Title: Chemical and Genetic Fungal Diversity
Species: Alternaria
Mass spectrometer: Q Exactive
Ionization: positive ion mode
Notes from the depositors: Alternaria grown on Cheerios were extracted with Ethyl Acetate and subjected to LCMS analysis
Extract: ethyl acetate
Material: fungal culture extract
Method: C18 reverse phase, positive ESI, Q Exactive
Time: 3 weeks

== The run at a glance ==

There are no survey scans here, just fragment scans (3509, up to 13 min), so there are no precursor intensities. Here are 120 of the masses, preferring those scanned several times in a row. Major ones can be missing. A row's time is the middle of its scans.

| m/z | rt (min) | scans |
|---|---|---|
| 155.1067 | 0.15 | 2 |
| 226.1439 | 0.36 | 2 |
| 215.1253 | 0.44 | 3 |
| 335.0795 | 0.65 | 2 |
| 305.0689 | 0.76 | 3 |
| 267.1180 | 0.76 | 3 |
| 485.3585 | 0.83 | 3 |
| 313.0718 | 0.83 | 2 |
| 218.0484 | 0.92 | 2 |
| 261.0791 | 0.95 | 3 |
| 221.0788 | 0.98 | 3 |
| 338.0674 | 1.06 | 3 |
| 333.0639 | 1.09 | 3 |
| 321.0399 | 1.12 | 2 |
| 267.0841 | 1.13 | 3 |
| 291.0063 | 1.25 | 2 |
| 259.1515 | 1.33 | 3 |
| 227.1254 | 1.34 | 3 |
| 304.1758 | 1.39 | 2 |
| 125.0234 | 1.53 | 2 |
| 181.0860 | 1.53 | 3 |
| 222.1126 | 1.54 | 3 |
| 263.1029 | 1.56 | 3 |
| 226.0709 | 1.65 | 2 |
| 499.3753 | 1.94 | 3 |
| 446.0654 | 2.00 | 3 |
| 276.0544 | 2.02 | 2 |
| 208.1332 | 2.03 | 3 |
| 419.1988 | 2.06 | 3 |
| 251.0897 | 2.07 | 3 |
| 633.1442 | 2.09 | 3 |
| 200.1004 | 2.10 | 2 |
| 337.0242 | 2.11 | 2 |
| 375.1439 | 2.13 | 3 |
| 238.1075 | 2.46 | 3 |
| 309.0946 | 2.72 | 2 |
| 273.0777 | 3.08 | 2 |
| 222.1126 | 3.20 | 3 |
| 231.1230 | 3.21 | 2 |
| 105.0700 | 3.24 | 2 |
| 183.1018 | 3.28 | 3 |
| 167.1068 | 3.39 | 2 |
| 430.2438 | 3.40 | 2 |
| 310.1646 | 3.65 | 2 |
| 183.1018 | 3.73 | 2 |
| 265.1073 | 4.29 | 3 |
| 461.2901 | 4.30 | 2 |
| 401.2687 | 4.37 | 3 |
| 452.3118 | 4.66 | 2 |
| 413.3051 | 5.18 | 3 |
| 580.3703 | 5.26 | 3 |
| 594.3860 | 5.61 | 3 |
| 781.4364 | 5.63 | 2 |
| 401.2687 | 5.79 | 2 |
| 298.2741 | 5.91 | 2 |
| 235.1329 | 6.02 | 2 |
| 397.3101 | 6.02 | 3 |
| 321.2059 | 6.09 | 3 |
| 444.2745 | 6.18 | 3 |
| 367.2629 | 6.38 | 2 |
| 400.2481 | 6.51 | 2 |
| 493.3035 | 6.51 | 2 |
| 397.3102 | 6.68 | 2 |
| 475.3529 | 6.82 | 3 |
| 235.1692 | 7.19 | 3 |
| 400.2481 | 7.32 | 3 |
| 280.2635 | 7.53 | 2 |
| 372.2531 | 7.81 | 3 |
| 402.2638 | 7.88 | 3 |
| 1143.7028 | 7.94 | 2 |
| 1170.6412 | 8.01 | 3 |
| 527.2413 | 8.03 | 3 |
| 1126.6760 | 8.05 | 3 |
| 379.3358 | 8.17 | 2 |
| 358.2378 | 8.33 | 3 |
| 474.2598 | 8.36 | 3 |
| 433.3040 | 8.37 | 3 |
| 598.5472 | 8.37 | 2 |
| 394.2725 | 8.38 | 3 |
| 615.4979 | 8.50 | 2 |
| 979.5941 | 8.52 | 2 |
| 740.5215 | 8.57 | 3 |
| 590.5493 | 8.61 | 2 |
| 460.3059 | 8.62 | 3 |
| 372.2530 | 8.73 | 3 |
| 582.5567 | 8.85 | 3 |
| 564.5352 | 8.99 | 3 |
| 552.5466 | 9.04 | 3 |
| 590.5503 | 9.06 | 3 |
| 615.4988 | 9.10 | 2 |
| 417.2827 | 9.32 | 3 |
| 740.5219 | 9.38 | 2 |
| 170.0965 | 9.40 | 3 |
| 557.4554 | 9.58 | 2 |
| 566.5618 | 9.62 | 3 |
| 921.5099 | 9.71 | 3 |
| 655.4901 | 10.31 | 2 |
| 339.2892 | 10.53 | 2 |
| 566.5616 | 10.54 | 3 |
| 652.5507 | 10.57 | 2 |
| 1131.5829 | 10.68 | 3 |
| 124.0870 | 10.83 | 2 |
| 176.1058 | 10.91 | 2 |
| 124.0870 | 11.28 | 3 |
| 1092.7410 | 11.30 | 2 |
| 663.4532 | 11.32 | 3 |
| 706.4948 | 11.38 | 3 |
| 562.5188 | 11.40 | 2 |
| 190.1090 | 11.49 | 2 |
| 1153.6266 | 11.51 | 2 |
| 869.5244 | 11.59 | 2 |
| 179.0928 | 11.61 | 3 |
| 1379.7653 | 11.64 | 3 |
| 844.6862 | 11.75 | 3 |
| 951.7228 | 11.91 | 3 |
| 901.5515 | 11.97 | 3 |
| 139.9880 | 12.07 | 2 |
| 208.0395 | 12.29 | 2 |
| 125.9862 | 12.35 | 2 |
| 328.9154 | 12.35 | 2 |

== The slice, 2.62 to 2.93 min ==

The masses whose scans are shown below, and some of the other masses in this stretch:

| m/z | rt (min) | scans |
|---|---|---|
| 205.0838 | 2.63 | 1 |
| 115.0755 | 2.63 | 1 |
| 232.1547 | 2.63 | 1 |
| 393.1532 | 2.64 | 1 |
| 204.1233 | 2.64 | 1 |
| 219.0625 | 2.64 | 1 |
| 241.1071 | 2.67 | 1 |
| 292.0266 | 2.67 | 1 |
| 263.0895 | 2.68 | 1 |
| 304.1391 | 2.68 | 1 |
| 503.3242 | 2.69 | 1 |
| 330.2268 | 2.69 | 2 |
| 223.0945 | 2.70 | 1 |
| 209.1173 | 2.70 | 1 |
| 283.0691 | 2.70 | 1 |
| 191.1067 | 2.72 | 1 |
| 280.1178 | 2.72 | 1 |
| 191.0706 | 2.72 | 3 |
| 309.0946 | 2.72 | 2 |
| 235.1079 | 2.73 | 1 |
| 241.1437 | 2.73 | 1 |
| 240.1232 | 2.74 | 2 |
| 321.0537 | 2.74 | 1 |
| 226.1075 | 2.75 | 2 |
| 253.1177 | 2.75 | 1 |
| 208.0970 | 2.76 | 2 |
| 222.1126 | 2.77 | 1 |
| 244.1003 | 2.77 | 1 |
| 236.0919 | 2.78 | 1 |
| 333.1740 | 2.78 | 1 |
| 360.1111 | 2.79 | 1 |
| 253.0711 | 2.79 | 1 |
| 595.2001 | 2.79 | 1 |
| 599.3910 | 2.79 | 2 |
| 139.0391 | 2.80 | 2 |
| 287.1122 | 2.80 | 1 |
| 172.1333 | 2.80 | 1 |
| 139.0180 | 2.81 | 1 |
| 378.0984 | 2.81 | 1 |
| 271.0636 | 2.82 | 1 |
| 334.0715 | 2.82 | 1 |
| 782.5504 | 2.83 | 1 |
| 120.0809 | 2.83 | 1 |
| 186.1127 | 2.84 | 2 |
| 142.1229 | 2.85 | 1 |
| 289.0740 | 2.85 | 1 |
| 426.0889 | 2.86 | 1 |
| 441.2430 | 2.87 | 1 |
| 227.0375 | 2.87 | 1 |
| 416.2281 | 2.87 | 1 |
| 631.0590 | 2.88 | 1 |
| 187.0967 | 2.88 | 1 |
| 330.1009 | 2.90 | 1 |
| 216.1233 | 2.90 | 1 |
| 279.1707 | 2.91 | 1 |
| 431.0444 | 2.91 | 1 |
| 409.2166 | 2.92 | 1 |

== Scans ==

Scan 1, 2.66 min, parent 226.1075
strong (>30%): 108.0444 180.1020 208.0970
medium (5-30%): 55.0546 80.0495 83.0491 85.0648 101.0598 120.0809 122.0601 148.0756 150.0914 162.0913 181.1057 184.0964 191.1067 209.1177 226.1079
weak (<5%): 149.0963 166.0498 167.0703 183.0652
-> C11H16NO4+; most likely C11H15NO4 as [M+H]+. No structure assigned.
Fragment ions: 55.0546: C4H7+ | 80.0495: C5H6N+ | 83.0491: C5H7O+ | 85.0648: C5H9O+ | 101.0598: C5H9O2+ | 108.0444: C6H6NO+ | 120.0809: C8H10N+ | 122.0601: C7H8NO+ | 148.0756: C9H10NO+ | 149.0963: C10H13O+ | 150.0914: C9H12NO+ | 162.0913: C10H12NO+ | 166.0498: C8H8NO3+ | 167.0703: C9H11O3+ | 180.1020: C10H14NO2+ | 183.0652: C9H11O4+ | 184.0964: C9H14NO3+ | 208.0970: C11H14NO3+ | 226.1079: C11H16NO4+ precursor
Ranked candidates for C11H15NO4 [M+H]+: 5-[2-formyl-5-(hydroxymethyl)pyrrol-1-yl]pentanoic acid, O=Cc1ccc(CO)n1CCCCC(=O)O (in silico) 0.11 | none of these 0.89

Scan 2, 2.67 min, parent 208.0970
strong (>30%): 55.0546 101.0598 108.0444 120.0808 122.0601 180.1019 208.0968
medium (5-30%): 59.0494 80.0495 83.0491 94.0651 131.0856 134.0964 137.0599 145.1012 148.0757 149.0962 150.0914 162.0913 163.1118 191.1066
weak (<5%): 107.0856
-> Composition C11H14NO3+; not identified further.
Fragment ions: 55.0546: C4H7+ | 59.0494: C3H7O+ | 80.0495: C5H6N+ | 83.0491: C5H7O+ | 94.0651: C6H8N+ | 101.0598: C5H9O2+ | 107.0856: C8H11+ | 108.0444: C6H6NO+ | 120.0808: C8H10N+ | 122.0601: C7H8NO+ | 131.0856: C10H11+ | 134.0964: C9H12N+ | 137.0599: C8H9O2+ | 148.0757: C9H10NO+ | 149.0962: C10H13O+ | 150.0914: C9H12NO+ | 162.0913: C10H12NO+ | 180.1019: C10H14NO2+ | 208.0968: C11H14NO3+ precursor

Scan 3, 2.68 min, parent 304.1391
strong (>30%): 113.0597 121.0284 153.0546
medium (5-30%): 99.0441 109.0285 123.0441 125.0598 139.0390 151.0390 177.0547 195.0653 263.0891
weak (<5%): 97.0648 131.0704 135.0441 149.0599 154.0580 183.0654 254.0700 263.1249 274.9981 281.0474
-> C13H22NO7+; most likely C13H18O7 as [M+NH4]+. No structure assigned.
Fragment ions: 97.0648: C6H9O+ | 99.0441: C5H7O2+ | 109.0285: C6H5O2+ | 113.0597: C6H9O2+ | 121.0284: C7H5O2+ | 123.0441: C7H7O2+ | 125.0598: C7H9O2+ | 135.0441: C8H7O2+ | 139.0390: C7H7O3+ | 149.0599: C9H9O2+ | 151.0390: C8H7O3+ | 153.0546: C8H9O3+ | 177.0547: C10H9O3+ | 195.0653: C10H11O4+

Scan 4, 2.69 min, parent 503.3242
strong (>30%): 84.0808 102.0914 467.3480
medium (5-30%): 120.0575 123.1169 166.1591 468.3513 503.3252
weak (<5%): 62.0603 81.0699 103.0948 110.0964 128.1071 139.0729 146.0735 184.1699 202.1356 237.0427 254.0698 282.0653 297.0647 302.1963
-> Precursor loses HCl to 467.3480. Fragments with one fitting formula: 166.1591 C11H20N+, 123.1169 C9H15+, 102.0914 C5H12NO+, 84.0808 C5H10N+. No formula scored well. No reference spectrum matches.

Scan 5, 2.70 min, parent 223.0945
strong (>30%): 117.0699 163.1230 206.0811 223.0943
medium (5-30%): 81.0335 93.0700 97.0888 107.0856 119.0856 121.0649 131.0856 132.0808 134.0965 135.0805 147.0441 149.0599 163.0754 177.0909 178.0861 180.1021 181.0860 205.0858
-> Ion formula probably C10H16NaO4+. A better scan would help confirm this.

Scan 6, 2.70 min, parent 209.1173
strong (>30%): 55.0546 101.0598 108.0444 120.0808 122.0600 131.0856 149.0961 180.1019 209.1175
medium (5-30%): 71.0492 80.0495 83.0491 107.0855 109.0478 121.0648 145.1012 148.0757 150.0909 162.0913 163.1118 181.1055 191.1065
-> Precursor loses H2O to 191.1065, CH2O2 to 163.1118, C2H4O2 to 149.0961, CH2O2 + H2O to 145.1012. Fragments with one fitting formula: 163.1118 C11H15O+, 149.0961 C10H13O+, 145.1012 C11H13+, 131.0856 C10H11+, 121.0648 C8H9O+, 107.0855 C8H11+, 101.0598 C5H9O2+, 83.0491 C5H7O+, 71.0492 C4H7O+, 55.0546 C4H7+. No formula scored well. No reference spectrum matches.

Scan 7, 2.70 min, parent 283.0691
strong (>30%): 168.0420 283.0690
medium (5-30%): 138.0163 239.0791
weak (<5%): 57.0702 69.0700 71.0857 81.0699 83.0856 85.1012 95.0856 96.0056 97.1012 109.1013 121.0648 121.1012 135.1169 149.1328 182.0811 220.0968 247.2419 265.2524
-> Ion formula probably C13H12N2NaO4+.
Fragment ions: 69.0700: C5H9+ | 81.0699: C6H9+ | 96.0056: C2H3NNaO2+ | 121.0648: C8H9O+ | 138.0163: C4H5NNaO3+ | 168.0420: C9H7NNaO+ | 239.0791: C12H12N2NaO2+ | 283.0690: C13H12N2NaO4+ precursor

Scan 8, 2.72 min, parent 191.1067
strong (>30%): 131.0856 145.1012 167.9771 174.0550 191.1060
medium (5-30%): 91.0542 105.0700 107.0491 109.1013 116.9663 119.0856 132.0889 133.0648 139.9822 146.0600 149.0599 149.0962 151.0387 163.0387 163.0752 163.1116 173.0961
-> Composition C12H15O2+; not identified further.
Fragment ions: 91.0542: C7H7+ | 105.0700: C8H9+ | 107.0491: C7H7O+ | 109.1013: C8H13+ | 119.0856: C9H11+ | 131.0856: C10H11+ | 133.0648: C9H9O+ | 145.1012: C11H13+ | 149.0599: C9H9O2+ | 149.0962: C10H13O+ | 163.0752: C10H11O2+ | 163.1116: C11H15O+ | 173.0961: C12H13O+ | 191.1060: C12H15O2+ precursor

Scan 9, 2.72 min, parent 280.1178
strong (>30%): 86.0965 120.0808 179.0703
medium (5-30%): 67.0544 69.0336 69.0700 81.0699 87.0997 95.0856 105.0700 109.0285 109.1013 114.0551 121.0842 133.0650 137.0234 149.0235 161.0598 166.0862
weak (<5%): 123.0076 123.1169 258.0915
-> Ion formula probably C14H18NO5+.
Fragment ions: 67.0544: C5H7+ | 69.0336: C4H5O+ | 69.0700: C5H9+ | 81.0699: C6H9+ | 86.0965: C5H12N+ | 95.0856: C7H11+ | 105.0700: C8H9+ | 109.0285: C6H5O2+ | 109.1013: C8H13+ | 114.0551: C5H8NO2+ | 120.0808: C8H10N+ | 123.1169: C9H15+ | 133.0650: C9H9O+ | 137.0234: C7H5O3+ | 149.0235: C8H5O3+ | 161.0598: C10H9O2+ | 166.0862: C9H12NO2+ | 179.0703: C10H11O3+

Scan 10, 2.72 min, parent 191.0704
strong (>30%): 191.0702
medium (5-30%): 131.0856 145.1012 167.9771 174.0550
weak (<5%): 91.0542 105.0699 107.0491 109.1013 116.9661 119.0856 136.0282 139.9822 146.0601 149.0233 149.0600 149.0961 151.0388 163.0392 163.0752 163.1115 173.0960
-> Composition C11H11O3+; not identified further. A better scan would help confirm this.

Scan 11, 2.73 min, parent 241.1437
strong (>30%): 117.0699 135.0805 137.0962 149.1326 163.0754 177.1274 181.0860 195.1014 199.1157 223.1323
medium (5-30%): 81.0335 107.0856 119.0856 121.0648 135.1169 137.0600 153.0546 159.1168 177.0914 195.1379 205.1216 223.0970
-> C13H21O4+; most likely C13H20O4 as [M+H]+. No structure assigned.
Fragment ions: 81.0335: C5H5O+ | 107.0856: C8H11+ | 117.0699: C9H9+ | 119.0856: C9H11+ | 121.0648: C8H9O+ | 135.0805: C9H11O+ | 135.1169: C10H15+ | 137.0600: C8H9O2+ | 137.0962: C9H13O+ | 149.1326: C11H17+ | 153.0546: C8H9O3+ | 159.1168: C12H15+ | 163.0754: C10H11O2+ | 177.0914: C11H13O2+ | 177.1274: C12H17O+ | 181.0860: C10H13O3+ | 195.1014: C11H15O3+ | 195.1379: C12H19O2+ | 205.1216: C13H17O2+ | 223.1323: C13H19O3+

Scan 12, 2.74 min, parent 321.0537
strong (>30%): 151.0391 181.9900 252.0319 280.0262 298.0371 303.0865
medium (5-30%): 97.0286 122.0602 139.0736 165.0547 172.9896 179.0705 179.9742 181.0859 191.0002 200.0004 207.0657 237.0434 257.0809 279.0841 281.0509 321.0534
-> Reads as iron adduct ion (FeC13H17N2O4+).

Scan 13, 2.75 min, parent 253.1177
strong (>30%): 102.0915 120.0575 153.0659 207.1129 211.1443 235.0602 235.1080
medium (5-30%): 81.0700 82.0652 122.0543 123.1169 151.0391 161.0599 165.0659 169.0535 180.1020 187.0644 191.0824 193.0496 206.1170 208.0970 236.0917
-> Composition C12H17N2O4+; not identified further.
Fragment ions: 81.0700: C6H9+ | 82.0652: C5H8N+ | 102.0915: C5H12NO+ | 120.0575: C8H8O+• | 123.1169: C9H15+ | 151.0391: C8H7O3+ | 153.0659: C7H9N2O2+ | 161.0599: C10H9O2+ | 165.0659: C8H9N2O2+ | 180.1020: C10H14NO2+ | 191.0824: C10H11N2O2+ | 193.0496: C10H9O4+ | 207.1129: C11H15N2O2+ | 208.0970: C11H14NO3+ | 235.1080: C12H15N2O3+ | 236.0917: C12H14NO4+

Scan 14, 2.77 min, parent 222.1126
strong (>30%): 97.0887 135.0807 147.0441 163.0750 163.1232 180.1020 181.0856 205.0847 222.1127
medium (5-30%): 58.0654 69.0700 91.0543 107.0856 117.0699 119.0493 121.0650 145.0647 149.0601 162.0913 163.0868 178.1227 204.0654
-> Composition C12H16NO3+; not identified further.
Fragment ions: 58.0654: C3H8N+ | 69.0700: C5H9+ | 91.0543: C7H7+ | 107.0856: C8H11+ | 117.0699: C9H9+ | 119.0493: C8H7O+ | 121.0650: C8H9O+ | 135.0807: C9H11O+ | 145.0647: C10H9O+ | 147.0441: C9H7O2+ | 149.0601: C9H9O2+ | 162.0913: C10H12NO+ | 163.0750: C10H11O2+ | 178.1227: C11H16NO+ | 180.1020: C10H14NO2+ | 181.0856: C10H13O3+ | 222.1127: C12H16NO3+ precursor

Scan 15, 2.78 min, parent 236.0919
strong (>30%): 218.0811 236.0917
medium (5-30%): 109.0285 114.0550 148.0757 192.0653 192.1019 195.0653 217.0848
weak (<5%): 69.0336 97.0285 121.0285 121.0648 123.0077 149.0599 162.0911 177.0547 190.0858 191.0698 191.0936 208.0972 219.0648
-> Composition C12H14NO4+; not identified further.
Fragment ions: 69.0336: C4H5O+ | 97.0285: C5H5O2+ | 109.0285: C6H5O2+ | 114.0550: C5H8NO2+ | 121.0285: C7H5O2+ | 121.0648: C8H9O+ | 148.0757: C9H10NO+ | 149.0599: C9H9O2+ | 162.0911: C10H12NO+ | 177.0547: C10H9O3+ | 190.0858: C11H12NO2+ | 191.0698: C11H11O3+ | 191.0936: C11H13NO2+• | 192.0653: C10H10NO3+ | 192.1019: C11H14NO2+ | 195.0653: C10H11O4+ | 208.0972: C11H14NO3+ | 218.0811: C12H12NO3+ | 219.0648: C12H11O4+ | 236.0917: C12H14NO4+ precursor

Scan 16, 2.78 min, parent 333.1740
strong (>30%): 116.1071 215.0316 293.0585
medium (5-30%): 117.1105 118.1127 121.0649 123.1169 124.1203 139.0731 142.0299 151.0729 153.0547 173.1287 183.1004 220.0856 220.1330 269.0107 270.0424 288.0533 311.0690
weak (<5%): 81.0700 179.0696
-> Fragments with one fitting formula: 173.1287 C8H17N2O2+, 123.1169 C9H15+, 121.0649 C8H9O+, 116.1071 C6H14NO+. No formula scored well. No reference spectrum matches.

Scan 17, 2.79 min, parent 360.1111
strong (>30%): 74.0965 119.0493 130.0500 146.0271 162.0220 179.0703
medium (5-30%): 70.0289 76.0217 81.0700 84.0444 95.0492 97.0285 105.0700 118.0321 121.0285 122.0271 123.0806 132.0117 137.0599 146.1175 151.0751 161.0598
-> C15H22NO7S+; most likely C15H21NO7S as [M+H]+. No structure assigned. Class: Carboxylic acids and derivatives.
Fragment ions: 70.0289: C3H4NO+ | 74.0965: C4H12N+ | 76.0217: C2H6NS+ | 81.0700: C6H9+ | 84.0444: C4H6NO+ | 95.0492: C6H7O+ | 97.0285: C5H5O2+ | 105.0700: C8H9+ | 118.0321: C4H8NOS+ | 119.0493: C8H7O+ | 121.0285: C7H5O2+ | 122.0271: C3H8NO2S+ | 123.0806: C8H11O+ | 130.0500: C5H8NO3+ | 132.0117: C4H6NO2S+ | 137.0599: C8H9O2+ | 146.0271: C5H8NO2S+ | 146.1175: C7H16NO2+ | 151.0751: C9H11O2+ | 161.0598: C10H9O2+ | 162.0220: C5H8NO3S+ | 179.0703: C10H11O3+

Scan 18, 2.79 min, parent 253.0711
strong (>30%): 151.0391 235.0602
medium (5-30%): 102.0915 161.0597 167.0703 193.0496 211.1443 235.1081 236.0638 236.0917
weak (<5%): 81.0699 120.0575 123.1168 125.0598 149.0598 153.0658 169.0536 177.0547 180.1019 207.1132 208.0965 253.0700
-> C12H13O6+; most likely C12H12O6 as [M+H]+. No structure assigned.
Fragment ions: 151.0391: C8H7O3+ | 161.0597: C10H9O2+ | 167.0703: C9H11O3+ | 177.0547: C10H9O3+ | 193.0496: C10H9O4+ | 235.0602: C12H11O5+ | 253.0700: C12H13O6+ precursor

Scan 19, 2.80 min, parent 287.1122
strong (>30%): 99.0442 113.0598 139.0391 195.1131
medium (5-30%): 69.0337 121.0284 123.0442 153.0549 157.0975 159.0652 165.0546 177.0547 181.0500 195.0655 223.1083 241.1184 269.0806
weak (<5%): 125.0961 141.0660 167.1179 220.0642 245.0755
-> C13H19O7+; most likely C13H18O7 as [M+H]+. No structure assigned.
Fragment ions: 69.0337: C4H5O+ | 99.0442: C5H7O2+ | 113.0598: C6H9O2+ | 121.0284: C7H5O2+ | 123.0442: C7H7O2+ | 139.0391: C7H7O3+ | 153.0549: C8H9O3+ | 159.0652: C7H11O4+ | 165.0546: C9H9O3+ | 177.0547: C10H9O3+ | 181.0500: C9H9O4+ | 195.0655: C10H11O4+

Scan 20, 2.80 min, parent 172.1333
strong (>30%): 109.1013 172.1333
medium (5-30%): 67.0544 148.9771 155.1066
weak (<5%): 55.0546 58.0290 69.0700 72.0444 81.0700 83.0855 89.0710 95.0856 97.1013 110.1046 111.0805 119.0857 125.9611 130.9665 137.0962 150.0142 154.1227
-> C9H18NO2+; most likely C9H14O2 as [M+NH4]+. No structure assigned.
Fragment ions: 55.0546: C4H7+ | 67.0544: C5H7+ | 69.0700: C5H9+ | 81.0700: C6H9+ | 83.0855: C6H11+ | 95.0856: C7H11+ | 97.1013: C7H13+ | 109.1013: C8H13+ | 111.0805: C7H11O+ | 119.0857: C9H11+ | 137.0962: C9H13O+ | 154.1227: C9H16NO+ | 155.1066: C9H15O2+ | 172.1333: C9H18NO2+ precursor

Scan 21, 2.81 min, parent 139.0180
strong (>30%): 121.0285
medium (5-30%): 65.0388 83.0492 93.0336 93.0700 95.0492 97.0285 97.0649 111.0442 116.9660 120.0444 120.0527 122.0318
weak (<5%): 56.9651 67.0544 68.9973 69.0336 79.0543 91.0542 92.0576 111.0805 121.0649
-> Fragments with one fitting formula: 65.0388 C5H5+. No formula scored well. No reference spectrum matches.

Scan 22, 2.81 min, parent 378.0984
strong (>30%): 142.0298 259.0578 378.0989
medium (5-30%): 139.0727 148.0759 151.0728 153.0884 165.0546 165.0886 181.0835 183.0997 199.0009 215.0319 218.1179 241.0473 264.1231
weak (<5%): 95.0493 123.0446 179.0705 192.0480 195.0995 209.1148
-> Fragments with one fitting formula: 123.0446 C7H7O2+, 95.0493 C6H7O+. Candidate ion formulas, none certain: C16H21NNaO6S+, score 0.19. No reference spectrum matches.

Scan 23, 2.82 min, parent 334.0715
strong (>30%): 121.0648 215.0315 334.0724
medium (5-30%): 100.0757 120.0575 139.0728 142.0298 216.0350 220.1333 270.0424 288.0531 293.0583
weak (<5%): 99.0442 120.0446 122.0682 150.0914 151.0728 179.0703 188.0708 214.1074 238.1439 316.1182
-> Fragments with one fitting formula: 121.0648 C8H9O+, 100.0757 C5H10NO+. No formula scored well. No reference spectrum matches.

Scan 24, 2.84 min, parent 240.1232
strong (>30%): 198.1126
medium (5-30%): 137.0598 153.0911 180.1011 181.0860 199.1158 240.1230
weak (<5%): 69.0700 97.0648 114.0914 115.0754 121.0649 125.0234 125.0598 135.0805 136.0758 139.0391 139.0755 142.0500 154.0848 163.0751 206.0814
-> Composition C12H18NO4+; not identified further.
Fragment ions: 115.0754: C6H11O2+ | 121.0649: C8H9O+ | 125.0234: C6H5O3+ | 135.0805: C9H11O+ | 136.0758: C8H10NO+ | 137.0598: C8H9O2+ | 142.0500: C6H8NO3+ | 153.0911: C9H13O2+ | 163.0751: C10H11O2+ | 180.1011: C10H14NO2+ | 181.0860: C10H13O3+ | 198.1126: C10H16NO3+ | 206.0814: C11H12NO3+ | 240.1230: C12H18NO4+ precursor

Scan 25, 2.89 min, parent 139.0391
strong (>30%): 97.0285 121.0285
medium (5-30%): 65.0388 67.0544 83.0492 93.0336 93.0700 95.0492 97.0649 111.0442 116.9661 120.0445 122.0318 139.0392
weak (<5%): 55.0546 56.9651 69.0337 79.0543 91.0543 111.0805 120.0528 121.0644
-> Composition C7H7O3+; not identified further.
Fragment ions: 65.0388: C5H5+ | 67.0544: C5H7+ | 83.0492: C5H7O+ | 93.0336: C6H5O+ | 95.0492: C6H7O+ | 97.0285: C5H5O2+ | 111.0442: C6H7O2+ | 121.0285: C7H5O2+ | 139.0392: C7H7O3+ precursor

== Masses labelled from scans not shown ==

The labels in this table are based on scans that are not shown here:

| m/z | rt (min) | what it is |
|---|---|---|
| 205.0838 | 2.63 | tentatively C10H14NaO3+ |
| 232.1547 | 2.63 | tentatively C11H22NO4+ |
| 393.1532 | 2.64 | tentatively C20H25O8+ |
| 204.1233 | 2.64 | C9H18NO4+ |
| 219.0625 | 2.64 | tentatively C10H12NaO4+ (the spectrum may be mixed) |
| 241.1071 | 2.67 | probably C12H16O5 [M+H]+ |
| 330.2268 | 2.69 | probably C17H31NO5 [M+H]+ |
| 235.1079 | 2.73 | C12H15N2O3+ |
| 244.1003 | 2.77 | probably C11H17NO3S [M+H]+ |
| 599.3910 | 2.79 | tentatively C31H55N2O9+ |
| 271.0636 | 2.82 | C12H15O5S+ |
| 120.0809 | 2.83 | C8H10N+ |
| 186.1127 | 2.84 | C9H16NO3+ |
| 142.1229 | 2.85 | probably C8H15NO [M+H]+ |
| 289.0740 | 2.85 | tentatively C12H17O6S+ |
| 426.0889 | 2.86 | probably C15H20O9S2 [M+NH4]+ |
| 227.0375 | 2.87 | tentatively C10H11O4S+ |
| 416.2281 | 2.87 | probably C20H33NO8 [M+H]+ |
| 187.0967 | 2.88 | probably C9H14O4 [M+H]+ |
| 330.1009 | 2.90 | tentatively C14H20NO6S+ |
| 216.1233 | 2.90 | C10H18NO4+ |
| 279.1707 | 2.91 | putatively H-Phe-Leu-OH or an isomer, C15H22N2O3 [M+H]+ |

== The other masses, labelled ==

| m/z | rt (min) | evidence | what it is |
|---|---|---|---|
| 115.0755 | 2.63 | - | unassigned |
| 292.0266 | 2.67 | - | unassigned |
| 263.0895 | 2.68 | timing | probably [M+Na]+ of the molecule that gives 241.1071 (C12H16O5) |
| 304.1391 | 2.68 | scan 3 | probably C13H18O7 [M+NH4]+ |
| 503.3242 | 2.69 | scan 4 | unassigned |
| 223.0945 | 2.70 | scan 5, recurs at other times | tentatively C10H16NaO4+ (perhaps background, or a peak's tail) |
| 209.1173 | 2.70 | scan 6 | unassigned |
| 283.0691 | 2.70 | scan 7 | tentatively C13H12N2NaO4+ |
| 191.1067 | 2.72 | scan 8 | C12H15O2+ |
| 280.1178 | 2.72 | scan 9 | tentatively C14H18NO5+ |
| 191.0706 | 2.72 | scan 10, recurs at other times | probably C11H11O3+ (perhaps background, or a peak's tail) |
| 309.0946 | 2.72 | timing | probably [M+Na]+ of the molecule that gives 287.1122 (C13H18O7) |
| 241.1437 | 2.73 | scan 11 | probably C13H20O4 [M+H]+ |
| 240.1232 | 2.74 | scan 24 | C12H18NO4+ |
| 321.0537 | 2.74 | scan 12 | probably an iron adduct ion |
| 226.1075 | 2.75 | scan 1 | probably C11H15NO4 [M+H]+ |
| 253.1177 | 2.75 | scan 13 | C12H17N2O4+ |
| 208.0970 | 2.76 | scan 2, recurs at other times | C11H14NO3+ (perhaps background, or a peak's tail) |
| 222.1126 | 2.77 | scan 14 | C12H16NO3+ |
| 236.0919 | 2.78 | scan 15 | C12H14NO4+ |
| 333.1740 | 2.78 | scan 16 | unassigned |
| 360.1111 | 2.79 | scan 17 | probably C15H21NO7S [M+H]+ |
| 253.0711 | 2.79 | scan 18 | probably C12H12O6 [M+H]+ |
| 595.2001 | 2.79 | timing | probably [2M+Na]+ of the molecule that gives 287.1122 (C13H18O7) |
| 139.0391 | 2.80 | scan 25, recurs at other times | C7H7O3+ (perhaps background, or a peak's tail) |
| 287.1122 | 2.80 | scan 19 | probably C13H18O7 [M+H]+ |
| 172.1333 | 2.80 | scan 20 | probably C9H14O2 [M+NH4]+ |
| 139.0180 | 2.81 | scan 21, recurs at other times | unassigned (perhaps background, or a peak's tail) |
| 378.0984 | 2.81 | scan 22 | unassigned |
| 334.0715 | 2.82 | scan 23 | unassigned |
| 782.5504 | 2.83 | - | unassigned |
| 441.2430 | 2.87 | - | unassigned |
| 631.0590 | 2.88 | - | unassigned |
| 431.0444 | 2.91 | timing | probably [M+Na]+ of the molecule that gives 426.0889 (C15H20O9S2) |
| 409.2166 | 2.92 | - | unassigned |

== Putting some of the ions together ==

- At 2.67 min, 2 masses probably come from one molecule, C12H16O5: 241.1071 [M+H]+ and 263.0895 [M+Na]+.
- At 2.80 min, 3 masses probably come from one molecule, C13H18O7: 287.1122 [M+H]+, 309.0946 [M+Na]+ and 595.2001 [2M+Na]+.
- At 2.86 min, 2 masses probably come from one molecule, C15H20O9S2: 426.0889 [M+NH4]+ and 431.0444 [M+Na]+.